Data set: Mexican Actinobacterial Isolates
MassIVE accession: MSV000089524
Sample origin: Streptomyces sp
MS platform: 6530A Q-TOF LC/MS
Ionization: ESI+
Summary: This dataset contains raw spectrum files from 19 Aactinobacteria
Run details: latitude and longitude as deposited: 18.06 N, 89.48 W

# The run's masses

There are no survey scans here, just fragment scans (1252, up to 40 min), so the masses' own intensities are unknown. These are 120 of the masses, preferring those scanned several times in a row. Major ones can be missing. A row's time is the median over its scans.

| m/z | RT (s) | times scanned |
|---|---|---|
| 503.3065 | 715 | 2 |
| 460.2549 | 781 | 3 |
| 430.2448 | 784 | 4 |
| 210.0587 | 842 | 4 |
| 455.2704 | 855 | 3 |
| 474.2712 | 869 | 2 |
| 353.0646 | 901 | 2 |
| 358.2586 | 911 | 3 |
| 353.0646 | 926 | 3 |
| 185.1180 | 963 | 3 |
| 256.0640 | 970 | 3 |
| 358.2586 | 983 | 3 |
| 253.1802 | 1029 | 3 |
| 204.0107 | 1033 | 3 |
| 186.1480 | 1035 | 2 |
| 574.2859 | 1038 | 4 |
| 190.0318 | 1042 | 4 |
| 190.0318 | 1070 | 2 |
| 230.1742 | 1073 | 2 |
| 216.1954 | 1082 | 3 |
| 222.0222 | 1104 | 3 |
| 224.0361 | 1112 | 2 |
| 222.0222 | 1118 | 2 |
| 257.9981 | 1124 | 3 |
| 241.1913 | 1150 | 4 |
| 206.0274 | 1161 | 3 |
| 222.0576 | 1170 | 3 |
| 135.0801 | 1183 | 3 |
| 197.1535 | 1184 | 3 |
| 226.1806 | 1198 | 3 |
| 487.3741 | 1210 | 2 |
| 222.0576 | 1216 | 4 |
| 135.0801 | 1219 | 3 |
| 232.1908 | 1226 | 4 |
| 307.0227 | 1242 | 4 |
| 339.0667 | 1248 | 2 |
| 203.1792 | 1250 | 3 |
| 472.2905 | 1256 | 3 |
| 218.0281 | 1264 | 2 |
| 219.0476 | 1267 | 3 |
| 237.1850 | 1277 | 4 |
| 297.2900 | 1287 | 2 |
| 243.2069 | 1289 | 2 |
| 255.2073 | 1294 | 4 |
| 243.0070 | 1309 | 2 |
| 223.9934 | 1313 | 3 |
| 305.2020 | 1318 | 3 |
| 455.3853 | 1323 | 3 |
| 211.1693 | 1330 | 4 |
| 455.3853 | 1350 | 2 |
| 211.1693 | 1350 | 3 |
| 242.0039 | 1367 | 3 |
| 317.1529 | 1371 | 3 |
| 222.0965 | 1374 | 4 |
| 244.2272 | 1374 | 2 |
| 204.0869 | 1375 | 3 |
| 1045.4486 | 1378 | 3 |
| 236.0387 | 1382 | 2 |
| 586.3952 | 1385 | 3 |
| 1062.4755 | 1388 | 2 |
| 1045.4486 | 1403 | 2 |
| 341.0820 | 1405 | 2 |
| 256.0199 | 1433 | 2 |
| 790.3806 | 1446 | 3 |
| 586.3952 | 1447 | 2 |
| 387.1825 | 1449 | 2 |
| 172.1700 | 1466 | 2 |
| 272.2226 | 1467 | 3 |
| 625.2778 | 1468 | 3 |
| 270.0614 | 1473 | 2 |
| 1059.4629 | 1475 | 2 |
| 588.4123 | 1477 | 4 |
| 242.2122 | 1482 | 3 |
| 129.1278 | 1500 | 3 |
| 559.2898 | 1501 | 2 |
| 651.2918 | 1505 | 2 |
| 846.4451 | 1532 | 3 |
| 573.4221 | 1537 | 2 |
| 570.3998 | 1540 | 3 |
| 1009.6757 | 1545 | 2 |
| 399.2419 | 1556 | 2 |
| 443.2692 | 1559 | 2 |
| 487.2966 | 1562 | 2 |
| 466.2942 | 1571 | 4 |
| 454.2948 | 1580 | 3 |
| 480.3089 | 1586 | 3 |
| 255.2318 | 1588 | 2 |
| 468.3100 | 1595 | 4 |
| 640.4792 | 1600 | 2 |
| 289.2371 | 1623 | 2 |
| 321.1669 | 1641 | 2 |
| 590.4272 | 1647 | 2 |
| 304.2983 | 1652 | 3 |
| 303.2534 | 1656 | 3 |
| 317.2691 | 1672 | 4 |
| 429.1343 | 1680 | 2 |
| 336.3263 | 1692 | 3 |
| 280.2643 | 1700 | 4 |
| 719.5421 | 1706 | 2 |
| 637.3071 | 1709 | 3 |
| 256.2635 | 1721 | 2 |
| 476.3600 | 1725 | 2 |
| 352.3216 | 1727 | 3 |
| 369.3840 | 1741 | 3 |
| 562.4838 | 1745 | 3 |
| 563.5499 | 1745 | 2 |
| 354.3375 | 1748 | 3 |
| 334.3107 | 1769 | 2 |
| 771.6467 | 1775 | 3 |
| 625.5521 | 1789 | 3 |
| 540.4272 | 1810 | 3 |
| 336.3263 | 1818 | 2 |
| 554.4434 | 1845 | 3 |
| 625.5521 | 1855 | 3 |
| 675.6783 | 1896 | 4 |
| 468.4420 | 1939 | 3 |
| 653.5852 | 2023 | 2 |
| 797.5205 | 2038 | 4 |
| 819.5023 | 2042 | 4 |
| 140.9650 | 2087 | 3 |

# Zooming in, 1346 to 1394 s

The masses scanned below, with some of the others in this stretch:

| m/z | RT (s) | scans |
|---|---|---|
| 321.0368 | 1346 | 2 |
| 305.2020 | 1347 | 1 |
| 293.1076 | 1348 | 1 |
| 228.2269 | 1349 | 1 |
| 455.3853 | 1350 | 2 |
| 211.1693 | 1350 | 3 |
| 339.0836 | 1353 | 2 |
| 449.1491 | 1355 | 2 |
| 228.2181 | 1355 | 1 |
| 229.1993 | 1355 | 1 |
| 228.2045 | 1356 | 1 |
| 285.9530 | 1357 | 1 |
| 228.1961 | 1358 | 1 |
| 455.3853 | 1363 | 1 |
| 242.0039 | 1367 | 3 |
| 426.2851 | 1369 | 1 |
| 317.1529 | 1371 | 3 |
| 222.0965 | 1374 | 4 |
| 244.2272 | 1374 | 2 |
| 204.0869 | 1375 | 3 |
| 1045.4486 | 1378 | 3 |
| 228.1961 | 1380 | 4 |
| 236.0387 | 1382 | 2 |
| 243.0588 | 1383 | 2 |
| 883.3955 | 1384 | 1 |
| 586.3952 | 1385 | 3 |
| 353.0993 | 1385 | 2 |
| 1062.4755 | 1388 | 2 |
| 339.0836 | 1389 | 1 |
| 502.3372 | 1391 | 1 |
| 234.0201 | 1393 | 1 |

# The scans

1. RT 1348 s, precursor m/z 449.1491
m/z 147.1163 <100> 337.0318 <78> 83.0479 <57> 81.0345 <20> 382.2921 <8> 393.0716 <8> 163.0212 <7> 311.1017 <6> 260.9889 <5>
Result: Formula candidates: C20H25N4O6S+, score 0.14.

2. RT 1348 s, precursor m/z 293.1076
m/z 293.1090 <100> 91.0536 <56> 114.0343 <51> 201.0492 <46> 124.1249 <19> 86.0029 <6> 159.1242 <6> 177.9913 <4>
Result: Formula candidates: C13H17N4O2S+, score 0.50. If right, neutral C13H16N4O2S, [M+H]+. Assuming C13H17N4O2S+: assigned ions: 201.0492 C11H9N2S+, 91.0536 C7H7+.

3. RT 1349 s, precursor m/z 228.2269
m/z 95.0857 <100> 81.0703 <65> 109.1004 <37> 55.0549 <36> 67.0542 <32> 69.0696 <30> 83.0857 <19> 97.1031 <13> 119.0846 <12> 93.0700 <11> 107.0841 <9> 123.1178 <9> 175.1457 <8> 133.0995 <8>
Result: No confident match or formula.

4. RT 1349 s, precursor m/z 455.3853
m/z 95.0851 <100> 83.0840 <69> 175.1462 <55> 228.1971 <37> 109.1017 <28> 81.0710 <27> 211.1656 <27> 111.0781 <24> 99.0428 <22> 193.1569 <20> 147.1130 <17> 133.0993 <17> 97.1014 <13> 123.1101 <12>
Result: Best ion formula, uncertain: C26H51N2O4+. Confidence 0.61.
Peak assignments: 81.0710 = C6H9+; 83.0840 = C6H11+; 95.0851 = C7H11+; 97.1014 = C7H13+; 99.0428 = C5H7O2+; 109.1017 = C8H13+; 133.0993 = C10H13+; 147.1130 = C6H15N2O2+; 175.1462 = C13H19+; 193.1569 = C13H21O+; 228.1971 = C13H26NO2+

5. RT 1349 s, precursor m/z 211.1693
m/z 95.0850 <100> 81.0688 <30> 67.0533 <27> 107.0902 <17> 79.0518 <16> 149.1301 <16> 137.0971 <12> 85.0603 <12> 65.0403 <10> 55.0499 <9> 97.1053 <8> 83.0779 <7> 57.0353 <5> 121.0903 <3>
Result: Likely formula C13H22O2 ([M+H]+, ion C13H23O2+). Confidence 0.91.
Peak assignments: 57.0353 = C3H5O+; 65.0403 = C5H5+; 67.0533 = C5H7+; 81.0688 = C6H9+; 95.0850 = C7H11+; 137.0971 = C9H13O+ (C4H10O lost)

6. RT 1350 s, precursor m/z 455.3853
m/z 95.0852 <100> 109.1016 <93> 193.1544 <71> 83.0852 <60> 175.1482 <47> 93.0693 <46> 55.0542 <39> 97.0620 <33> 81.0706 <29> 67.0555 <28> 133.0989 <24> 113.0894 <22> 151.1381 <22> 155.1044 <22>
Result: By mass alone: 109.1016 C8H13+, 83.0852 C6H11+, 81.0706 C6H9+, 67.0555 C5H7+, 55.0542 C4H7+.

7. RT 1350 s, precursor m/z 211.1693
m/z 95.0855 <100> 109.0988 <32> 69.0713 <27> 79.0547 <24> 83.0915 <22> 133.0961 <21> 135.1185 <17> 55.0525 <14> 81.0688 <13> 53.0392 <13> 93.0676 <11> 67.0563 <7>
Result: The ion is C13H23O2+. Confidence 1.00.
Peak assignments: 53.0392 = C4H5+; 55.0525 = C4H7+; 69.0713 = C5H9+; 79.0547 = C6H7+; 81.0688 = C6H9+; 95.0855 = C7H11+; 135.1185 = C10H15+ (C3H8O2 lost)

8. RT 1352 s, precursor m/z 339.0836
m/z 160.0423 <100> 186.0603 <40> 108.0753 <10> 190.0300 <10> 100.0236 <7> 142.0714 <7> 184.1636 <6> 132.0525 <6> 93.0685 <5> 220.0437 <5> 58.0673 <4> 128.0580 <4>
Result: Likely formula C15H18N2O3S2 ([M+H]+, ion C15H19N2O3S2+). Confidence 0.94. Likely class: Carboxylic acids and derivatives.
Peak assignments: 93.0685 = C7H9+; 160.0423 = C6H10NO2S+; 190.0300 = C10H8NOS+

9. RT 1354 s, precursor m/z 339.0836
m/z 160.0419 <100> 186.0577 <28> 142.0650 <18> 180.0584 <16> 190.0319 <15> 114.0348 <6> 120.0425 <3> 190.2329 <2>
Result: Likely formula C15H18N2O3S2 ([M+H]+, ion C15H19N2O3S2+). A better scan would help confirm this. Confidence 0.93.
Peak assignments: 142.0650 = C10H8N+; 160.0419 = C6H10NO2S+; 186.0577 = C8H12NO2S+; 190.0319 = C10H8NOS+

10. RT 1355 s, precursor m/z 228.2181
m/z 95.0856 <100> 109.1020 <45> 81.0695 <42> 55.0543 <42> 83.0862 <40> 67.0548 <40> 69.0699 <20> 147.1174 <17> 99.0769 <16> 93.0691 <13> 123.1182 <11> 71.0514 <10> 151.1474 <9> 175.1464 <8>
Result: No annotation.

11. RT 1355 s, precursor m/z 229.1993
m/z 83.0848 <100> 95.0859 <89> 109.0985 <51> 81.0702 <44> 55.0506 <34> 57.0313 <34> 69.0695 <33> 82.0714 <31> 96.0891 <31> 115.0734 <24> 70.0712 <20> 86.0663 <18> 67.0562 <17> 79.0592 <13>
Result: The ion is C13H26NO2+. The selected precursor is its M+1 isotope peak. Confidence 0.95.

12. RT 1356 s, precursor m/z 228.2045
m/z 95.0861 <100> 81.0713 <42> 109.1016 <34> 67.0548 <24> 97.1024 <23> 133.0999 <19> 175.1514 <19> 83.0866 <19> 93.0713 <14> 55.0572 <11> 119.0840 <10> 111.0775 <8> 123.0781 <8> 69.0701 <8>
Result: Unknown.

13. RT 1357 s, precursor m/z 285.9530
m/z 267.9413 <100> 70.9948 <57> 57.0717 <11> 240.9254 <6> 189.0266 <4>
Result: Likely inorganic or metal-containing ion. Confidence 0.80.

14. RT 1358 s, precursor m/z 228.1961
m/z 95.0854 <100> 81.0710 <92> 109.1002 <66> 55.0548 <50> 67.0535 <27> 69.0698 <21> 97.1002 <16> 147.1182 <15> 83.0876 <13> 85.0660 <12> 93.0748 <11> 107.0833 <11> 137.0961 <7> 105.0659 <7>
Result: The ion is C13H26NO2+. Confidence 1.00.
Peak assignments: 55.0548 = C4H7+; 67.0535 = C5H7+; 69.0698 = C5H9+; 81.0710 = C6H9+; 85.0660 = C5H9O+; 95.0854 = C7H11+; 97.1002 = C7H13+; 109.1002 = C8H13+; 147.1182 = C11H15+

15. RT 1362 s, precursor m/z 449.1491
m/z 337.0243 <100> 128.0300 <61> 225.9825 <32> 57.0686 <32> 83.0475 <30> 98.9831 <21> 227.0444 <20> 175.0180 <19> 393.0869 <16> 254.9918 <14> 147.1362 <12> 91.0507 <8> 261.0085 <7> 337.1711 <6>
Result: Best ion formula, uncertain: C19H31O8P2+. A better scan would help confirm this. Confidence 0.70.
Possible structures for C19H30O8P2 [M+H]+ (probability): CC(C)(C)c1ccc(OP2(=O)OCC3(COP(=O)(O)OC3)CO2)c(C(C)(C)C)c1, p=0.32; something else, p=0.68
Peak assignments: 57.0686 = C4H9+; 83.0475 = C5H7O+; 98.9831 = H4O4P+; 147.1362 = C8H19O2+; 227.0444 = C10H12O4P+; 261.0085 = C9H11O5P2+; 337.0243 = C11H15O8P2+; 393.0869 = C15H23O8P2+ (C4H8 lost)

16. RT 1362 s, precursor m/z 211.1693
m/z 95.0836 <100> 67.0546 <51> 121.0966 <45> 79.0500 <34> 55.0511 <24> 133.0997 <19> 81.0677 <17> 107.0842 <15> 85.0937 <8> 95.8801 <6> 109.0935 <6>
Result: Likely formula C13H22O2 ([M+H]+, ion C13H23O2+). A better scan would help confirm this. Confidence 0.81.
Possible structures (probability): Neryl propionate, CCC(=O)OCC=C(C)CCC=C(C)C as [M+H]+, p=0.14; 1,5-Dimethyl-1-vinylhex-4-enyl propionate, C=CC(C)(CCC=C(C)C)OC(=O)CC as [M+H]+, p=0.05; 7-oxotridecanoic acid, CCCCCCC(=O)CCCCCC(=O)O as [M+H-H2O]+, p=0.05; something else, p=0.76
Peak assignments: 67.0546 = C5H7+; 95.0836 = C7H11+; 107.0842 = C8H11+; 133.0997 = C10H13+

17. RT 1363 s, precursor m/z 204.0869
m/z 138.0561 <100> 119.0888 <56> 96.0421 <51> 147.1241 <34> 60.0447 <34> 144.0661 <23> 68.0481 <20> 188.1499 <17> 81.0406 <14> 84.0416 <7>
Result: The ion is C8H14NO5+. Confidence 1.00.
Peak assignments: 60.0447 = C2H6NO+; 68.0481 = C4H6N+; 138.0561 = C7H8NO2+; 144.0661 = C6H10NO3+ (C2H4O2 lost)

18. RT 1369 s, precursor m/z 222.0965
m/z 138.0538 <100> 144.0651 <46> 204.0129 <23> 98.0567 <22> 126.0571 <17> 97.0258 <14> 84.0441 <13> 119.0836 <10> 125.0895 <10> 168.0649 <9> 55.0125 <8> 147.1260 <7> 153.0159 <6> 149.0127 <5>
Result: [M+H]+ of C8H15NO6; a weak lead is N-acetylglucosamine, CC(=O)NC1C(O)OC(CO)C(O)C1O or something close to it. A better scan would help confirm this. Confidence 0.59.
Possible structures for C8H15NO6 [M+H]+ (probability): N-acetylglucosamine, CC(=O)NC1C(O)OC(CO)C(O)C1O, p=0.31; N-Acetyl-D-Mannosamine, CC(=O)NC(C=O)C(O)C(O)C(O)CO, p=0.04; something else, p=0.65
Peak assignments: 84.0441 = C4H6NO+; 138.0538 = C7H8NO2+; 144.0651 = C6H10NO3+ (C2H6O3 lost); 168.0649 = C8H10NO3+ (3 H2O lost)

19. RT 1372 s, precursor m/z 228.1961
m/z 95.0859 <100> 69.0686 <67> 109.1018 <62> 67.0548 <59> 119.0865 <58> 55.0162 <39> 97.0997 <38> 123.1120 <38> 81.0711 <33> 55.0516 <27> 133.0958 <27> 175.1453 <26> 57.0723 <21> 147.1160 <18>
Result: The ion is C13H26NO2+. Confidence 1.00.
Peak assignments: 55.0162 = C3H3O+; 67.0548 = C5H7+; 69.0686 = C5H9+; 81.0711 = C6H9+; 95.0859 = C7H11+; 97.0997 = C7H13+; 109.1018 = C8H13+; 119.0865 = C9H11+; 147.1160 = C11H15+

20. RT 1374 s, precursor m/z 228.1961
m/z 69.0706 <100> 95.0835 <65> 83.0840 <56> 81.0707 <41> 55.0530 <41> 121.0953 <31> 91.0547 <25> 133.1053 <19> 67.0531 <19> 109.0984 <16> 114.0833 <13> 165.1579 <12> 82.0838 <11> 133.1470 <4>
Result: The ion is C13H26NO2+. Confidence 1.00.
Peak assignments: 55.0530 = C4H7+; 67.0531 = C5H7+; 69.0706 = C5H9+; 81.0707 = C6H9+; 83.0840 = C6H11+; 91.0547 = C7H7+; 95.0835 = C7H11+

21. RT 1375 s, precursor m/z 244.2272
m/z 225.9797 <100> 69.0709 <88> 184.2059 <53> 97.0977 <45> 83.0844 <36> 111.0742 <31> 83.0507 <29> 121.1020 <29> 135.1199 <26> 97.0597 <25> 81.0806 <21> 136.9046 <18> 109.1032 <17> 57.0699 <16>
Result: The ion is C14H30NO2+. Some main peaks are unassigned, so the spectrum may be mixed.

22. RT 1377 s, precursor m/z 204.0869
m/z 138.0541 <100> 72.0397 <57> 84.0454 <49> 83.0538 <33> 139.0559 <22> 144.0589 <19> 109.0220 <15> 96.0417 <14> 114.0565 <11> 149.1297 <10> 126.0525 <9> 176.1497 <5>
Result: Likely formula C8H13NO5 ([M+H]+, ion C8H14NO5+).

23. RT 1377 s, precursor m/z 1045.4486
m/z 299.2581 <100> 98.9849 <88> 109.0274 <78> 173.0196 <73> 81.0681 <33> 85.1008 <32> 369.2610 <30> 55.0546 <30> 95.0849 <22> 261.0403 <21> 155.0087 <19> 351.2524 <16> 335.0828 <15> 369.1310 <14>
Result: By mass alone: 85.1008 C6H13+, 55.0546 C4H7+.

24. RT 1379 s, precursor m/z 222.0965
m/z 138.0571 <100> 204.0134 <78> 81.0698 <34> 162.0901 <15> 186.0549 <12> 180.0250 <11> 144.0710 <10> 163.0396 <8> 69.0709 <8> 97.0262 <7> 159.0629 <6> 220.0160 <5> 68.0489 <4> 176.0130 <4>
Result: Best ion formula, uncertain: C8H16NO6+. A better scan would help confirm this. Some main peaks are unassigned, so the spectrum may be mixed.

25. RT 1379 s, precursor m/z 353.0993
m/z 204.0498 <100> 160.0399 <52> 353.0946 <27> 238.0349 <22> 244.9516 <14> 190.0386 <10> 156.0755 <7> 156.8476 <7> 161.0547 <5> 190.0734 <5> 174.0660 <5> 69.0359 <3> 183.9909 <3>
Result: Unassigned.

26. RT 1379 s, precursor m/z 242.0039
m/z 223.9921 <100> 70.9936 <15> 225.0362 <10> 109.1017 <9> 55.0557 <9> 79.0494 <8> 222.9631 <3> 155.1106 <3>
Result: Likely formula C10H8ClNO2S ([M+H]+, ion C10H9ClNO2S+). Confidence 0.79.
Peak assignments: 55.0557 = C4H7+; 70.9936 = C3H3S+; 223.9921 = C10H7ClNOS+ (H2O lost)

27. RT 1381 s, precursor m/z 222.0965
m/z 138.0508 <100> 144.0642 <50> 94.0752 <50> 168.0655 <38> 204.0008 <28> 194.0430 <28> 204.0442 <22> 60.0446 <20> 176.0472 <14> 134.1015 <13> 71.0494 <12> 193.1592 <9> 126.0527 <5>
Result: [M+H]+ of C8H15NO6; a weak lead is N-acetylglucosamine, CC(=O)NC1C(O)OC(CO)C(O)C1O or something close to it. Confidence 0.63.
Possible structures for C8H15NO6 [M+H]+ (probability): N-acetylglucosamine, CC(=O)NC1C(O)OC(CO)C(O)C1O, p=0.43; N-Acetyl-D-Mannosamine, CC(=O)NC(C=O)C(O)C(O)C(O)CO, p=0.09; something else, p=0.48
Peak assignments: 60.0446 = C2H6NO+; 71.0494 = C4H7O+; 144.0642 = C6H10NO3+ (C2H6O3 lost); 168.0655 = C8H10NO3+ (3 H2O lost)

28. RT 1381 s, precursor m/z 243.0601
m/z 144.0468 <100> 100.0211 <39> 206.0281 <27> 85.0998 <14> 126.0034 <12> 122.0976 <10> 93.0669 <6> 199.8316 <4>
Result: By mass alone: 85.0998 C6H13+.

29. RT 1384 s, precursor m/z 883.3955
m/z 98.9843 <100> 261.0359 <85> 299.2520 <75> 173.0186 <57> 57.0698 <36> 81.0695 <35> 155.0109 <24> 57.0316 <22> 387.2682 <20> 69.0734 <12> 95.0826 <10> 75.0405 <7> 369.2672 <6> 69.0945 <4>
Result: By mass alone: 57.0698 C4H9+, 57.0316 C3H5O+.

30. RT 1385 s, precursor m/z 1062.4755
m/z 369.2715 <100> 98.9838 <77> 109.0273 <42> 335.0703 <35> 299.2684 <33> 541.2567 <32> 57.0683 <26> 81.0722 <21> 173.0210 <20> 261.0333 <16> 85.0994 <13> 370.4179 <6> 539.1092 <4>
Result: By mass alone: 85.0994 C6H13+, 57.0683 C4H9+.

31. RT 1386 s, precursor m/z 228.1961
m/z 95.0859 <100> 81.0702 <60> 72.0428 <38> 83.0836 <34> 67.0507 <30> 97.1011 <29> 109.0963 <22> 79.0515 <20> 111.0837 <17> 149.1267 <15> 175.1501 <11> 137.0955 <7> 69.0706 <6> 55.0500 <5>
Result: The ion is C13H26NO2+. Confidence 1.00.
Peak assignments: 69.0706 = C5H9+; 72.0428 = C3H6NO+; 81.0702 = C6H9+; 83.0836 = C6H11+; 95.0859 = C7H11+; 97.1011 = C7H13+

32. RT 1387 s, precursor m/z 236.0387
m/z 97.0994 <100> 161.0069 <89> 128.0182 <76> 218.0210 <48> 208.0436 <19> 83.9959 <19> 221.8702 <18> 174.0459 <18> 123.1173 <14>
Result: Neutral losses: CO to 208.0436, C2H5NO2 to 161.0069. Formula candidates: C8H14NO3S2+, score 0.09.

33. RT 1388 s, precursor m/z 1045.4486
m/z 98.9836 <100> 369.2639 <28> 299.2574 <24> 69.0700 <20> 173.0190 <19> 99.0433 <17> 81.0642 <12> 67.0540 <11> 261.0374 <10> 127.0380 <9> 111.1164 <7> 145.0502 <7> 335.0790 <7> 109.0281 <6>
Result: By mass alone: 111.1164 C8H15+, 69.0700 C5H9+.

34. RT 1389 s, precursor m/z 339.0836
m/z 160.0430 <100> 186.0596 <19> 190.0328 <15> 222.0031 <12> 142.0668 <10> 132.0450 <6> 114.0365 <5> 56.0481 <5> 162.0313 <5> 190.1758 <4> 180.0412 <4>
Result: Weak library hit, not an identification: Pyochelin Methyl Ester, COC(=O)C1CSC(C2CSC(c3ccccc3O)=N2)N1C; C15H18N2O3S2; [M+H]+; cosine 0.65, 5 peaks.

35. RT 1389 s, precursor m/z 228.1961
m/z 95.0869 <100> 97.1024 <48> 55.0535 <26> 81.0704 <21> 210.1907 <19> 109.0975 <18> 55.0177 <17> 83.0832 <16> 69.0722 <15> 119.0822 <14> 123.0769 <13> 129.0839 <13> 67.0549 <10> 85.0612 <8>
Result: The ion is C13H26NO2+. Confidence 1.00.
Peak assignments: 55.0177 = C3H3O+; 55.0535 = C4H7+; 67.0549 = C5H7+; 81.0704 = C6H9+; 95.0869 = C7H11+; 97.1024 = C7H13+

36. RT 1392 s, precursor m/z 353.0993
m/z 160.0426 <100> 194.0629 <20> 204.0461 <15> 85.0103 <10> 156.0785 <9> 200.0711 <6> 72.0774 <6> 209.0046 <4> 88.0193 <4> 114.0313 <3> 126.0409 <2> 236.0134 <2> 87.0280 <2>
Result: Likely formula C16H20N2O3S2 ([M+H]+, ion C16H21N2O3S2+). Confidence 0.80. Likely class: Carboxylic acids and derivatives.
Possible structures for C16H20N2O3S2 [M+H]+ (probability): Watasemycin B, CC1SC(c2ccccc2O)=NC1C1SCC(C)(C(=O)O)N1C, p=0.30; something else, p=0.70
Peak assignments: 85.0103 = C4H5S+; 160.0426 = C6H10NO2S+; 194.0629 = C10H12NOS+; 200.0711 = C12H10NO2+; 204.0461 = C11H10NOS+

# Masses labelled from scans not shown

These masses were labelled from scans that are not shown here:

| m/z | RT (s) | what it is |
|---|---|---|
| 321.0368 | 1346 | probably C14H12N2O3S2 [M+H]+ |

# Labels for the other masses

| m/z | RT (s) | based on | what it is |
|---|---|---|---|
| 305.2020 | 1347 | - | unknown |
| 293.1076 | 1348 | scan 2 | unknown |
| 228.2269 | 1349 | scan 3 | unknown |
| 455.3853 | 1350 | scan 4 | tentatively C26H51N2O4+ |
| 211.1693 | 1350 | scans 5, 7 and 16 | probably C13H22O2 [M+H]+ |
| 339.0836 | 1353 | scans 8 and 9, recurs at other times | probably C15H18N2O3S2 [M+H]+ (perhaps background, or a peak's tail) |
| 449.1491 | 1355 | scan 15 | tentatively C19H31O8P2+ |
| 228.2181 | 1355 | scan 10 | unknown |
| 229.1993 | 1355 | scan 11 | perhaps an isotope peak of C13H26NO2+ |
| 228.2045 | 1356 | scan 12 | unknown |
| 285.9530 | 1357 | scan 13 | probably an inorganic or metal-containing ion |
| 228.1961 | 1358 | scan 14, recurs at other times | C13H26NO2+ (perhaps background, or a peak's tail) |
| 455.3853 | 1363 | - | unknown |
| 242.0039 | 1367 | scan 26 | probably C10H8ClNO2S [M+H]+ |
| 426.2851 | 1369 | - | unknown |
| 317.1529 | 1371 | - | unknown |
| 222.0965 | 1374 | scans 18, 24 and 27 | tentatively N-acetylglucosamine or an isomer, C8H15NO6 [M+H]+ |
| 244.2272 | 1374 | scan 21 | probably C14H30NO2+ (the spectrum may be mixed) |
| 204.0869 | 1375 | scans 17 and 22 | probably C8H13NO5 [M+H]+ |
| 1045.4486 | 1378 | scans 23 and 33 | unknown |
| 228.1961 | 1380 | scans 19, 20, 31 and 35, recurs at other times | C13H26NO2+ (perhaps background, or a peak's tail) |
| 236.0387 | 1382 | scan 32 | unknown |
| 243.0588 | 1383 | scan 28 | unknown |
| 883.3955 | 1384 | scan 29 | unknown |
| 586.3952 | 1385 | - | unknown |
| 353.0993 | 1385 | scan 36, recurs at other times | probably C16H20N2O3S2 [M+H]+ (perhaps background, or a peak's tail) |
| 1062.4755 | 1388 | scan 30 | unknown |
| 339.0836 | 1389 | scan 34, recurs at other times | unknown (perhaps background, or a peak's tail) |
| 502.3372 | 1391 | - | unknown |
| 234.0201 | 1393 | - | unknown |